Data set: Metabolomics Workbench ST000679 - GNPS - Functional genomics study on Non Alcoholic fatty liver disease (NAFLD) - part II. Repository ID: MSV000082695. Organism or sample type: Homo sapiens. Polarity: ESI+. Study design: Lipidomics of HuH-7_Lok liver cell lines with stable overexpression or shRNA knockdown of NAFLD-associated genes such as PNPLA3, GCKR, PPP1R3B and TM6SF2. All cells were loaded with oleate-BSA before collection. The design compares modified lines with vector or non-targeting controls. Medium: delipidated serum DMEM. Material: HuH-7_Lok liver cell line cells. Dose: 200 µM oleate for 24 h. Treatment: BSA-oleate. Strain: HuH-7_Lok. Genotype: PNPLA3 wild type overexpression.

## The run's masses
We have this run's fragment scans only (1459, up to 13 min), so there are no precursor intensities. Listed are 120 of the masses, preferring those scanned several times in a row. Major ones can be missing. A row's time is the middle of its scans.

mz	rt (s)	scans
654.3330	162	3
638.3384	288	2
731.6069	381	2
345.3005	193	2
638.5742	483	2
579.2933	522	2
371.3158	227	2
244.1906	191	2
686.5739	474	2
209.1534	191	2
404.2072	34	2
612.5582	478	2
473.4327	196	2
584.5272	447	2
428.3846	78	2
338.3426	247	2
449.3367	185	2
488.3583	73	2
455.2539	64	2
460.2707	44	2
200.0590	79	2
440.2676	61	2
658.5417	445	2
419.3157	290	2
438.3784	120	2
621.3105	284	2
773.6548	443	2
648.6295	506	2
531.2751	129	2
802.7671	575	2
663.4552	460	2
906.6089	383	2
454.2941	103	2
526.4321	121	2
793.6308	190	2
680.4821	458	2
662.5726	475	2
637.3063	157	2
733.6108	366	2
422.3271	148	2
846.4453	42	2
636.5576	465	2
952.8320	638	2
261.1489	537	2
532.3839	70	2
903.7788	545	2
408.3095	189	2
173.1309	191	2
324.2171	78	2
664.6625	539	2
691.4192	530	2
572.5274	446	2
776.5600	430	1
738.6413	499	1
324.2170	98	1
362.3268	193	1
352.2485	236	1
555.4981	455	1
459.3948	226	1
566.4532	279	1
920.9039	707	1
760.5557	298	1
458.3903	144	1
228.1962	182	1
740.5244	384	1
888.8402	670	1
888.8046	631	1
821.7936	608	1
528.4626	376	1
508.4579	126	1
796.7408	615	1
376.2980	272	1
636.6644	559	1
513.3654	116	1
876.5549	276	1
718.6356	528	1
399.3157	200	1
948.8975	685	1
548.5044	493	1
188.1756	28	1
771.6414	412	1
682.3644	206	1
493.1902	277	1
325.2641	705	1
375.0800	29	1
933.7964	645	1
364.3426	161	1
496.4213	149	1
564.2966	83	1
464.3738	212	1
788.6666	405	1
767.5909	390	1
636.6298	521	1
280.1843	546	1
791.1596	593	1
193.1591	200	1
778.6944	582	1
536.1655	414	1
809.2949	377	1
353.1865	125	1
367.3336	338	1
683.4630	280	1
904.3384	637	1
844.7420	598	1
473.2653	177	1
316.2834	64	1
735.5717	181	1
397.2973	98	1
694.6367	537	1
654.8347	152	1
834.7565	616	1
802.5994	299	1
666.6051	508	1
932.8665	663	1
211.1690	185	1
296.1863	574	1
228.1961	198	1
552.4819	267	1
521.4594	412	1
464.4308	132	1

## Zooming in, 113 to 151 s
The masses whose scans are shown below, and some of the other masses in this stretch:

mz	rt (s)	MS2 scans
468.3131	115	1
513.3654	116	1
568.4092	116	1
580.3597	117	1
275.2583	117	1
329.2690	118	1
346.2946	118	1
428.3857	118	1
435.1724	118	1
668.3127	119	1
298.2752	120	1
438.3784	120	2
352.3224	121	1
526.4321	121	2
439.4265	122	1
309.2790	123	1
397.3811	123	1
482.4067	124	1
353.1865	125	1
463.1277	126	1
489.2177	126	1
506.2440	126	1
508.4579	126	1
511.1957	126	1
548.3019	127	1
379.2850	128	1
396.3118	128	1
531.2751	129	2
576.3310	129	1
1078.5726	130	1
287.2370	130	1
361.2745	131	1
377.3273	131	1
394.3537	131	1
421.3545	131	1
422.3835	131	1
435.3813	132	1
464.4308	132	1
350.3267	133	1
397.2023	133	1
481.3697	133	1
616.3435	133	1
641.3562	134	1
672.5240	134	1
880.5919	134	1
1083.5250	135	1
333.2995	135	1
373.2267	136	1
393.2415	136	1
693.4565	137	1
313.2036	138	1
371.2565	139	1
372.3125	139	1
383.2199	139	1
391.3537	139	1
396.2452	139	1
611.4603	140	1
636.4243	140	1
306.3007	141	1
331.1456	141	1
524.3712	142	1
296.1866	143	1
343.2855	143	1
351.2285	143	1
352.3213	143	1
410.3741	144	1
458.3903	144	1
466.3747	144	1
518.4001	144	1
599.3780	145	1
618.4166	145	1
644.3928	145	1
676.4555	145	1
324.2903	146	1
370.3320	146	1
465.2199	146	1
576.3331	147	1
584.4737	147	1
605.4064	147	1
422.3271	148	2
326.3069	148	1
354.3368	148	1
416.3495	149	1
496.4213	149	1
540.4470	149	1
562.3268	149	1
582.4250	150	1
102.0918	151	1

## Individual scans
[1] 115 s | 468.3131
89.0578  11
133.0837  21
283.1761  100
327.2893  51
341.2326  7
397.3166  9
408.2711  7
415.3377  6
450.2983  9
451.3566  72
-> Ion formula C22H47NO7P+; adduct and structure open.

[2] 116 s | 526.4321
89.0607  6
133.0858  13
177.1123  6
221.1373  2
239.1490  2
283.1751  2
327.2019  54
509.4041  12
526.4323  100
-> C27H60NO8+; most likely C27H56O8 as [M+NH4]+. No structure assigned. Confidence 0.92. Likely class: Organooxygen compounds.
Annotated peaks:
- 283.1751 C12H27O7+
- 327.2019 C14H31O8+
- 509.4041 C27H57O8+ loss of NH3
- 526.4323 precursor

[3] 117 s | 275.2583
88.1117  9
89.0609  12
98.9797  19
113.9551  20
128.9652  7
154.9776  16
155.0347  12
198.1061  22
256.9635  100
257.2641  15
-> Unassigned.

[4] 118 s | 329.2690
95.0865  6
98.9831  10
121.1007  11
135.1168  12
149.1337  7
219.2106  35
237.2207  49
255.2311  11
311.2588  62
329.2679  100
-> Ion formula C19H37O4+; adduct and structure open. Confidence 1.00. Likely class: Glycerolipids.
Annotated peaks:
- 95.0865 C7H11+
- 121.1007 C9H13+
- 135.1168 C10H15+
- 219.2106 C16H27+
- 237.2207 C16H29O+ loss of C3H8O3
- 255.2311 C16H31O2+ loss of C3H6O2
- 311.2588 C19H35O3+ loss of H2O
- 329.2679 precursor

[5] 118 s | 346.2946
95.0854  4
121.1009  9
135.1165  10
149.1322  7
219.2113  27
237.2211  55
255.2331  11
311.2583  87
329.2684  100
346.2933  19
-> C19H40NO4+; most likely C19H36O4 as [M+NH4]+. No structure assigned. Confidence 0.98. Likely class: Glycerolipids.
Annotated peaks:
- 95.0854 C7H11+
- 121.1009 C9H13+
- 135.1165 C10H15+
- 149.1322 C11H17+
- 219.2113 C16H27+
- 237.2211 C16H29O+
- 255.2331 C16H31O2+ loss of C3H9NO2
- 311.2583 C19H35O3+ loss of H2O + NH3
- 329.2684 C19H37O4+ loss of NH3
- 346.2933 precursor

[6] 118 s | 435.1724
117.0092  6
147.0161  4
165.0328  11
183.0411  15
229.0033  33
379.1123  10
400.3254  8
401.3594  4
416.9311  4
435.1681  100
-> C19H33O7P2+; most likely C19H32O7P2 as [M+H]+. No structure assigned.

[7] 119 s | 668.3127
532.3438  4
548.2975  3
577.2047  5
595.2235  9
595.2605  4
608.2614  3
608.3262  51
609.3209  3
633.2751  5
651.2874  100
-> Precursor loses NH3 to 651.2874. Ranked ion formulas (unconfirmed): C37H45F3N3O3S+ 0.13; C38H46F3NO4P+ 0.12.

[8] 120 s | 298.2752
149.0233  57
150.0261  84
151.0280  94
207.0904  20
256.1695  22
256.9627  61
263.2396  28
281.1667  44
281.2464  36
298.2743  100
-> Ion formula probably C18H36NO2+. Some main peaks are unassigned, so the spectrum may be mixed.

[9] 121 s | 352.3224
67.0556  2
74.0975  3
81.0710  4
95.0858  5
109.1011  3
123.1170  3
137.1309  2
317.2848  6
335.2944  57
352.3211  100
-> Ion formula C22H42NO2+; adduct and structure open. Confidence 0.99.
Annotated peaks:
- 95.0858 C7H11+
- 109.1011 C8H13+
- 123.1170 C9H15+
- 317.2848 C22H37O+ loss of H2O + NH3
- 335.2944 C22H39O2+ loss of NH3
- 352.3211 precursor

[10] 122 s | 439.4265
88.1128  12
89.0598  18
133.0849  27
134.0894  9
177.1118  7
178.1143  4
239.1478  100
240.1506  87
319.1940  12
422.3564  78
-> Low-mass fragments fit 89.0598 C4H9O2+, 88.1128 C5H14N+. Possible markers: 89.0598 (polyethylene glycol unit).

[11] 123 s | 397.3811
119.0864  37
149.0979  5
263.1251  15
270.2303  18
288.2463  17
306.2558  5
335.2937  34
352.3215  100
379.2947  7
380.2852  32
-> Precursor loses C2H7N to 352.3215. Low-mass fragments fit 119.0864 C9H11+. Ranked ion formulas (unconfirmed): C24H49N2O2+ 0.16.

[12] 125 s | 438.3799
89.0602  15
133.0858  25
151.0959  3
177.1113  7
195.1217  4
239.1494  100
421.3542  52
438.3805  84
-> C23H52NO6+; most likely C23H48O6 as [M+NH4]+. No structure assigned. Confidence 0.98.
Candidates for C23H48O6 [M+NH4]+, with the chance of each:
- 0.20 2-[2-[2-[2-(2-tridecoxyethoxy)ethoxy]ethoxy]ethoxy]ethanol, CCCCCCCCCCCCCOCCOCCOCCOCCOCCO
- 0.08 CCCCCCCCCCCC(C)OCCOCCOCCOCCOCCO (in silico)
- 0.03 CC(C)CC(C)CCCC(C)CCOCCOCCOCCOCCOCCO
- 0.69 other
Annotated peaks:
- 239.1494 C10H23O6+
- 421.3542 C23H49O6+ loss of NH3
- 438.3805 precursor

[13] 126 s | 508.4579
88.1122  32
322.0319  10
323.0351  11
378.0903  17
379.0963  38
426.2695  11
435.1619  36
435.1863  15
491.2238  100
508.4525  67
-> Low-mass fragments fit 88.1122 C5H14N+.

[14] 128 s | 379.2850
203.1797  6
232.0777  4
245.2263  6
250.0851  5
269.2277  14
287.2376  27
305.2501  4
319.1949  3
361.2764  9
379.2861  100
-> A weak lead: MG 20:4, C23H38O4, [M+H]+. Confidence 0.62.
Annotated peaks:
- 203.1797 C15H23+
- 245.2263 C18H29+
- 269.2277 C20H29+
- 287.2376 C20H31O+ loss of C3H8O3
- 379.2861 precursor

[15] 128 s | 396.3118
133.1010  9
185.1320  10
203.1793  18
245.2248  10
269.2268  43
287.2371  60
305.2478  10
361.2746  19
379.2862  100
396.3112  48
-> Elutes with scan 14, and the two masses fit one molecule, C23H38O4, as [M+H]+ there and [M+NH4]+ here. A weak lead: MG 20:4, C23H38O4, [M+NH4]+. Confidence 0.65.
Annotated peaks:
- 133.1010 C10H13+
- 185.1320 C14H17+
- 203.1793 C15H23+
- 269.2268 C20H29+
- 287.2371 C20H31O+
- 305.2478 C20H33O2+ loss of C3H9NO2
- 361.2746 C23H37O3+ loss of H2O + NH3
- 379.2862 C23H39O4+ loss of NH3
- 396.3112 precursor

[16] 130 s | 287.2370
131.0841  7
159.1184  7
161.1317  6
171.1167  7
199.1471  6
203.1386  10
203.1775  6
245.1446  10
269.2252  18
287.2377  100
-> Ion formula C20H31O+; adduct and structure open.

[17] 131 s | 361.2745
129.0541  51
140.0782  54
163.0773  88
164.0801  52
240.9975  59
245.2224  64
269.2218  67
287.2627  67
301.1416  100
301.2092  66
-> Unassigned.

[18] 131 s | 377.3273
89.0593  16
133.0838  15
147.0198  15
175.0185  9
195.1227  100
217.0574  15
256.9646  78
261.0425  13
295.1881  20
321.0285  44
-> [M+H]+ of C21H44O5; a weak lead is 2-[2-[2-(2-tridecoxyethoxy)ethoxy]ethoxy]ethanol, CCCCCCCCCCCCCOCCOCCOCCOCCO or something close to it.

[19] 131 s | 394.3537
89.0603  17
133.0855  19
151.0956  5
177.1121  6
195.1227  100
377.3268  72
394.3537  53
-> Elutes with scan 18, and together they fit one molecule, C21H44O5, as [M+H]+ there and [M+NH4]+ here. So this ion is probably C21H48NO5+.
Candidates for C21H44O5 [M+NH4]+, with the chance of each:
- 0.26 2-[2-[2-(2-tridecoxyethoxy)ethoxy]ethoxy]ethanol, CCCCCCCCCCCCCOCCOCCOCCOCCO
- 0.03 2-[2-[2-[2-(11-methyldodecoxy)ethoxy]ethoxy]ethoxy]ethanol, CC(C)CCCCCCCCCCOCCOCCOCCOCCO
- 0.71 other
Annotated peaks:
- 195.1227 C8H19O5+
- 377.3268 C21H45O5+ loss of NH3
- 394.3537 precursor

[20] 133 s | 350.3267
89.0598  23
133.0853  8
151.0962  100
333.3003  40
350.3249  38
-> [M+NH4]+ of C19H40O4; a weak lead is 2-[2-(2-tridecoxyethoxy)ethoxy]ethanol, CCCCCCCCCCCCCOCCOCCOCCO or something close to it. Confidence 0.51. Likely class: Organooxygen compounds.
Annotated peaks:
- 151.0962 C6H15O4+
- 333.3003 C19H41O4+ loss of NH3
- 350.3249 precursor

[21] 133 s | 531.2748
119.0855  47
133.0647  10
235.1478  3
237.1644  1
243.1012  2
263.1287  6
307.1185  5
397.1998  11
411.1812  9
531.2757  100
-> Ion formula probably C33H39O6+. This ion alone may not settle the call. Confidence 0.56.
Annotated peaks:
- 119.0855 C9H11+
- 133.0647 C9H9O+
- 235.1478 C18H19+
- 243.1012 C15H15O3+
- 263.1287 C15H19O4+
- 307.1185 C16H19O6+
- 397.1998 C24H29O5+
- 411.1812 C24H27O6+
- 531.2757 precursor

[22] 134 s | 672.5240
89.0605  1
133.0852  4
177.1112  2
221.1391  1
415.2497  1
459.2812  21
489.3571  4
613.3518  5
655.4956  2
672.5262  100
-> C34H74NO11+; most likely C34H70O11 as [M+NH4]+. No structure assigned. Confidence 0.84. Likely class: Organooxygen compounds.
Candidates for C34H70O11 [M+NH4]+, with the chance of each:
- 0.35 CCCCCCCCCCCCCCOCCOCCOCCOCCOCCOCCOCCOCCOCCOCCO
- 0.05 CCCCCCCCCCCCC(C)OCCOCCOCCOCCOCCOCCOCCOCCOCCOCCO (in silico)
- 0.60 other
Annotated peaks:
- 89.0605 C4H9O2+
- 133.0852 C6H13O3+
- 221.1391 C10H21O5+
- 459.2812 C20H43O11+
- 655.4956 C34H71O11+ loss of NH3
- 672.5262 precursor

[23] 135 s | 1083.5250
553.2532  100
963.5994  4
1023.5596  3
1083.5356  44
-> Ion formula probably C66H76NaO12+. This ion alone may not settle the call. Some main peaks are unassigned, so the spectrum may be mixed.

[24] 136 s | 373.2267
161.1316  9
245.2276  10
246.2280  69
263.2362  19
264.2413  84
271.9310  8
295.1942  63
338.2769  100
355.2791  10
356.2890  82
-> No annotation.

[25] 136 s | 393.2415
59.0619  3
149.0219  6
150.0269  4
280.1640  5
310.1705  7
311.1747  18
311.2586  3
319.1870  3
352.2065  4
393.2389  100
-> Ion formula C21H38KO4+; adduct and structure open. This ion alone may not settle the call.

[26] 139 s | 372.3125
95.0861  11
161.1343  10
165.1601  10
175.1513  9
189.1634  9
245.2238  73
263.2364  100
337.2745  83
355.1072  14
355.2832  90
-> Precursor loses H2O + NH3 to 337.2745. Ranked ion formulas (unconfirmed): C21H42NO4+ 0.93. If C21H42NO4+: fragment formulas: 355.2832 C21H39O4+, 337.2745 C21H37O3+, 263.2364 C18H31O+, 189.1634 C14H21+, 95.0861 C7H11+.

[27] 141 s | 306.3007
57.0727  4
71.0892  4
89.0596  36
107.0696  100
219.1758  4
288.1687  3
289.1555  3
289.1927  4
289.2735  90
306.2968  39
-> C17H40NO3+; most likely C17H36O3 as [M+NH4]+. No structure assigned. Confidence 0.95. Likely class: Organooxygen compounds.
Candidates for C17H36O3 [M+NH4]+, with the chance of each:
- 0.44 2-(2-tridecoxyethoxy)ethanol, CCCCCCCCCCCCCOCCOCCO
- 0.03 2-[2-(11-methyldodecoxy)ethoxy]ethanol, CC(C)CCCCCCCCCCOCCOCCO
- 0.53 other
Annotated peaks:
- 107.0696 C4H11O3+
- 289.2735 C17H37O3+ loss of NH3
- 306.2968 precursor

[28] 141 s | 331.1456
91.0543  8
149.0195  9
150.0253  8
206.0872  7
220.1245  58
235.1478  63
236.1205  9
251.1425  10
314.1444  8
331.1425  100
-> Low-mass fragments fit 91.0543 C7H7+.

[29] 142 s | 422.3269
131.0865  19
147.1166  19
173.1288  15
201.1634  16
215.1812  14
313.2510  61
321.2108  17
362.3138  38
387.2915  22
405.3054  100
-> Low-mass fragments fit 147.1166 C11H15+, 131.0865 C10H11+.

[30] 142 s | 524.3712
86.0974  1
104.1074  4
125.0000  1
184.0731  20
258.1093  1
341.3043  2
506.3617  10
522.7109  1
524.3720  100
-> Fragments are those of a lysophosphatidylcholine. Mass fits LPC 18:0, C26H54NO7P, as [M+H]+. The spectrum gives chain length, not branching or attachment site.
Annotated peaks:
- 104.1074 C5H14NO+
- 125.0000 C2H6O4P+
- 184.0731 C5H15NO4P+
- 341.3043 C21H41O3+
- 506.3617 C26H53NO6P+ loss of H2O
- 524.3720 precursor

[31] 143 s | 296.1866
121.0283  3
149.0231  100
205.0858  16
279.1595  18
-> Likely Dibutyl phthalate, CCCCOC(=O)c1ccccc1C(=O)OCCCC or a close isomer (C16H22O4, [M+NH4]+). Confidence 0.90. Likely class: Benzene and substituted derivatives.
Candidates for C16H22O4 [M+NH4]+, with the chance of each:
- 0.45 Dibutyl phthalate, CCCCOC(=O)c1ccccc1C(=O)OCCCC
- 0.03 Diisobutyl phthalate, CC(C)COC(=O)c1ccccc1C(=O)OCC(C)C
- 0.52 other
Annotated peaks:
- 149.0231 C8H5O3+
- 279.1595 C16H23O4+ loss of NH3

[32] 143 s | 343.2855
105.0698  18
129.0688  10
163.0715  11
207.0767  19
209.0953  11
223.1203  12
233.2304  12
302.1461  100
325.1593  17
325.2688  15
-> Ion formula probably C20H39O4+. This scan alone may not settle the call.

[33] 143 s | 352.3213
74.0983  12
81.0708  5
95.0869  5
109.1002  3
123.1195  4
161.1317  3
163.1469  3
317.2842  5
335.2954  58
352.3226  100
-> Ion formula C22H42NO2+; adduct and structure open. This scan alone may not settle the call. Confidence 0.98.
Annotated peaks:
- 81.0708 C6H9+
- 161.1317 C12H17+
- 317.2842 C22H37O+ loss of H2O + NH3
- 335.2954 C22H39O2+ loss of NH3
- 352.3226 precursor

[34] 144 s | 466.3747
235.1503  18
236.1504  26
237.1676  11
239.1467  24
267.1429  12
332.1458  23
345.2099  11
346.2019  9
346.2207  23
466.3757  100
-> Ion formula probably C24H52NO7+. The call may need more than this one scan.

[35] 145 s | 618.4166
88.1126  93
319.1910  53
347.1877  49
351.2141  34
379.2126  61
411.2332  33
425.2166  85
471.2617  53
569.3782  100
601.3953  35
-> Low-mass fragments fit 88.1126 C5H14N+.

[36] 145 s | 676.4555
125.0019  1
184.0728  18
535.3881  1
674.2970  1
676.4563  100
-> C35H67NO9P+; most likely C35H66NO9P as [M+H]+. No structure assigned. Confidence 0.83. Likely class: Glycerophospholipids.
Annotated peaks:
- 184.0728 C5H15NO4P+
- 676.4563 precursor

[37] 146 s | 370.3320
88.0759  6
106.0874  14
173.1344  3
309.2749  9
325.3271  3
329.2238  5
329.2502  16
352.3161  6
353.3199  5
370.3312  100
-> Ion formula probably C22H44NO3+.

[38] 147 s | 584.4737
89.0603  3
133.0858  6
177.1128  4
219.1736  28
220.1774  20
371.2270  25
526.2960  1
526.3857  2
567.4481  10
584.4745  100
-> Likely CCCCCCCCCCCCCCOCCOCCOCCOCCOCCOCCOCCOCCO or a close isomer (C30H62O9, [M+NH4]+). Confidence 0.73. Likely class: Organooxygen compounds.
Annotated peaks:
- 89.0603 C4H9O2+
- 133.0858 C6H13O3+
- 177.1128 C8H17O4+
- 219.1736 C15H23O+
- 371.2270 C16H35O9+
- 567.4481 C30H63O9+ loss of NH3
- 584.4745 precursor

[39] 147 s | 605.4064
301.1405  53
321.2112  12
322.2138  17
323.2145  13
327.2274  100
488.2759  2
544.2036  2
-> Ion formula probably C30H62KO9+. This ion alone may not settle the call.

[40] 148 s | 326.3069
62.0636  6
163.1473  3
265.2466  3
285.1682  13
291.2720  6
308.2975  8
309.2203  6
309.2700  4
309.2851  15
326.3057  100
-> Ion formula C20H40NO2+; adduct and structure open.

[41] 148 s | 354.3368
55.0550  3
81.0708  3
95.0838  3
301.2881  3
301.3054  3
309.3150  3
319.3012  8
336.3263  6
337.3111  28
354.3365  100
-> Ion formula C22H44NO2+; adduct and structure open. Confidence 0.99.
Annotated peaks:
- 55.0550 C4H7+
- 81.0708 C6H9+
- 301.2881 C22H37+ loss of 2 H2O + NH3
- 309.3150 C21H41O+ loss of CH3NO
- 319.3012 C22H39O+ loss of H2O + NH3
- 336.3263 C22H42NO+ loss of H2O
- 337.3111 C22H41O2+ loss of NH3
- 354.3365 precursor

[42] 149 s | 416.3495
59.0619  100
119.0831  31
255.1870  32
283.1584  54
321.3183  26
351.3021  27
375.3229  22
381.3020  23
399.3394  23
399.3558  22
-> Unknown.

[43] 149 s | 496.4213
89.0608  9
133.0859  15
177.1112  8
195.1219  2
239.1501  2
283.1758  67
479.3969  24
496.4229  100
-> C26H58NO7+; most likely C26H54O7 as [M+NH4]+. No structure assigned. Confidence 0.99. Likely class: Organooxygen compounds.
Annotated peaks:
- 283.1758 C12H27O7+
- 479.3969 C26H55O7+ loss of NH3
- 496.4229 precursor

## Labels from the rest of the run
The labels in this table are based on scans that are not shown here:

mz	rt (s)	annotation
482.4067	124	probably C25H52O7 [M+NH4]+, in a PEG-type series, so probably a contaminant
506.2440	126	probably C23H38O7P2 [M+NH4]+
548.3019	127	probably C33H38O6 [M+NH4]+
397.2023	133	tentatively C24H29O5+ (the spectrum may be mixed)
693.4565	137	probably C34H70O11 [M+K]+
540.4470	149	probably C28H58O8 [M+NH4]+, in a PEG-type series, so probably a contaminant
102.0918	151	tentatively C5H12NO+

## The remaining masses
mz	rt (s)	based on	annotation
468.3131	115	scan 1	probably C22H47NO7P+
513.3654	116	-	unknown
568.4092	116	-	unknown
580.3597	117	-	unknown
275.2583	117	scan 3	unknown
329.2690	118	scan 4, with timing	probably [M+H]+ of the molecule that gives 346.2946 (C19H36O4)
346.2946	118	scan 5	probably C19H36O4 [M+NH4]+
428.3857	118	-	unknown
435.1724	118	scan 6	probably C19H32O7P2 [M+H]+
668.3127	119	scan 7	unknown
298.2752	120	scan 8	tentatively C18H36NO2+ (the spectrum may be mixed)
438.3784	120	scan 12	probably C23H48O6 [M+NH4]+, in a PEG-type series, so probably a contaminant
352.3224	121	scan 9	C22H42NO2+
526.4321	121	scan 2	probably C27H56O8 [M+NH4]+, in a PEG-type series, so probably a contaminant
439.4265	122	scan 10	unknown
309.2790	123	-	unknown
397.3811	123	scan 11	unknown
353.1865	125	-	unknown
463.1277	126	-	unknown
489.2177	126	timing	probably [M+H]+ of the molecule that gives 506.2440 (C23H38O7P2)
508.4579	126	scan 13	unknown
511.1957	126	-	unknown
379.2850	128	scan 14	tentatively MG 20:4, C23H38O4 [M+H]+
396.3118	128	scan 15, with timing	probably [M+NH4]+ of the molecule that gives 379.2850 (tentatively MG 20:4)
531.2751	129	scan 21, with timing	probably [M+H]+ of the molecule that gives 548.3019 (C33H38O6)
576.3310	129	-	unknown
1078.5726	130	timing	probably [2M+NH4]+ of the molecule that gives 548.3019 (C33H38O6)
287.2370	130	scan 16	probably C20H31O+
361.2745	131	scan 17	unknown
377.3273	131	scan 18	tentatively 2-[2-[2-(2-tridecoxyethoxy)ethoxy]ethoxy]ethanol or an isomer, C21H44O5 [M+H]+, usually a lab contaminant
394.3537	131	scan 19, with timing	probably [M+NH4]+ of the molecule that gives 377.3273 (C21H44O5), usually a lab contaminant
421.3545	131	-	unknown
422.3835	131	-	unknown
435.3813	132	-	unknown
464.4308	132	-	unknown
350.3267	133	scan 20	tentatively 2-[2-(2-tridecoxyethoxy)ethoxy]ethanol or an isomer, C19H40O4 [M+NH4]+, usually a lab contaminant
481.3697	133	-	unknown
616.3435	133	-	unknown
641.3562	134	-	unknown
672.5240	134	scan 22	probably C34H70O11 [M+NH4]+
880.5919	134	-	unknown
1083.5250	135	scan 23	tentatively C66H76NaO12+ (the spectrum may be mixed)
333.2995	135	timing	probably [M+H]+ of the molecule that gives 350.3267 (tentatively 2-[2-(2-tridecoxyethoxy)ethoxy]ethanol or an isomer), usually a lab contaminant
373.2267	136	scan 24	unknown
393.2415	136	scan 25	probably C21H38KO4+
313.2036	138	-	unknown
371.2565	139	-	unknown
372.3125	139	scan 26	unknown
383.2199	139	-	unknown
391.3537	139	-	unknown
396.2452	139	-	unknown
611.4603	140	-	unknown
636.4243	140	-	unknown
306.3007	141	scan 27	probably C17H36O3 [M+NH4]+, in a PEG-type series, so probably a contaminant
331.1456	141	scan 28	unknown
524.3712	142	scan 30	LPC 18:0, C26H54NO7P [M+H]+
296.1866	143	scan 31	likely Dibutyl phthalate or an isomer, C16H22O4 [M+NH4]+, usually a lab contaminant
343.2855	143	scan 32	tentatively C20H39O4+
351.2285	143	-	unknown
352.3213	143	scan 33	probably C22H42NO2+
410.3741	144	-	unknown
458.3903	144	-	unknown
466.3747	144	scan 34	tentatively C24H52NO7+
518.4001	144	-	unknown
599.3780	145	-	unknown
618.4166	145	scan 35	unknown
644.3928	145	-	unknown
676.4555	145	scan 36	probably C35H66NO9P [M+H]+
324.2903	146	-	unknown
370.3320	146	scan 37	tentatively C22H44NO3+
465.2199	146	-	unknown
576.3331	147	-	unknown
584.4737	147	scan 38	likely CCCCCCCCCCCCCCOCCOCCOCCOCCOCCOCCOCCOCCO or an isomer, C30H62O9 [M+NH4]+, usually a lab contaminant
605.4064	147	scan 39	tentatively C30H62KO9+
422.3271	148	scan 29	unknown
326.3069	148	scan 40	probably C20H40NO2+
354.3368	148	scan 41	C22H44NO2+
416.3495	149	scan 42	unknown
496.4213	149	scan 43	probably C26H54O7 [M+NH4]+, in a PEG-type series, so probably a contaminant
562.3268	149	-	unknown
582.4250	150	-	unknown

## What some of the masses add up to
- At 118 s, 2 masses probably come from one molecule, C19H36O4: 346.2946 [M+NH4]+ and 329.2690 [M+H]+.
- At 126 s, 2 masses probably come from one molecule, C23H38O7P2: 506.2440 [M+NH4]+ and 489.2177 [M+H]+.
- At 127 s, 3 masses probably come from one molecule, C33H38O6: 548.3019 [M+NH4]+, 531.2751 [M+H]+ and 1078.5726 [2M+NH4]+.
- At 128 s, 2 masses probably come from one molecule, tentatively MG 20:4 (C23H38O4): 379.2850 [M+H]+ and 396.3118 [M+NH4]+.
- At 131 s, 2 masses probably come from one molecule, tentatively 2-[2-[2-(2-tridecoxyethoxy)ethoxy]ethoxy]ethanol or an isomer (C21H44O5), usually a lab contaminant: 377.3273 [M+H]+ and 394.3537 [M+NH4]+.
- At 133 s, 2 masses probably come from one molecule, tentatively 2-[2-(2-tridecoxyethoxy)ethoxy]ethanol or an isomer (C19H40O4), usually a lab contaminant: 350.3267 [M+NH4]+ and 333.2995 [M+H]+.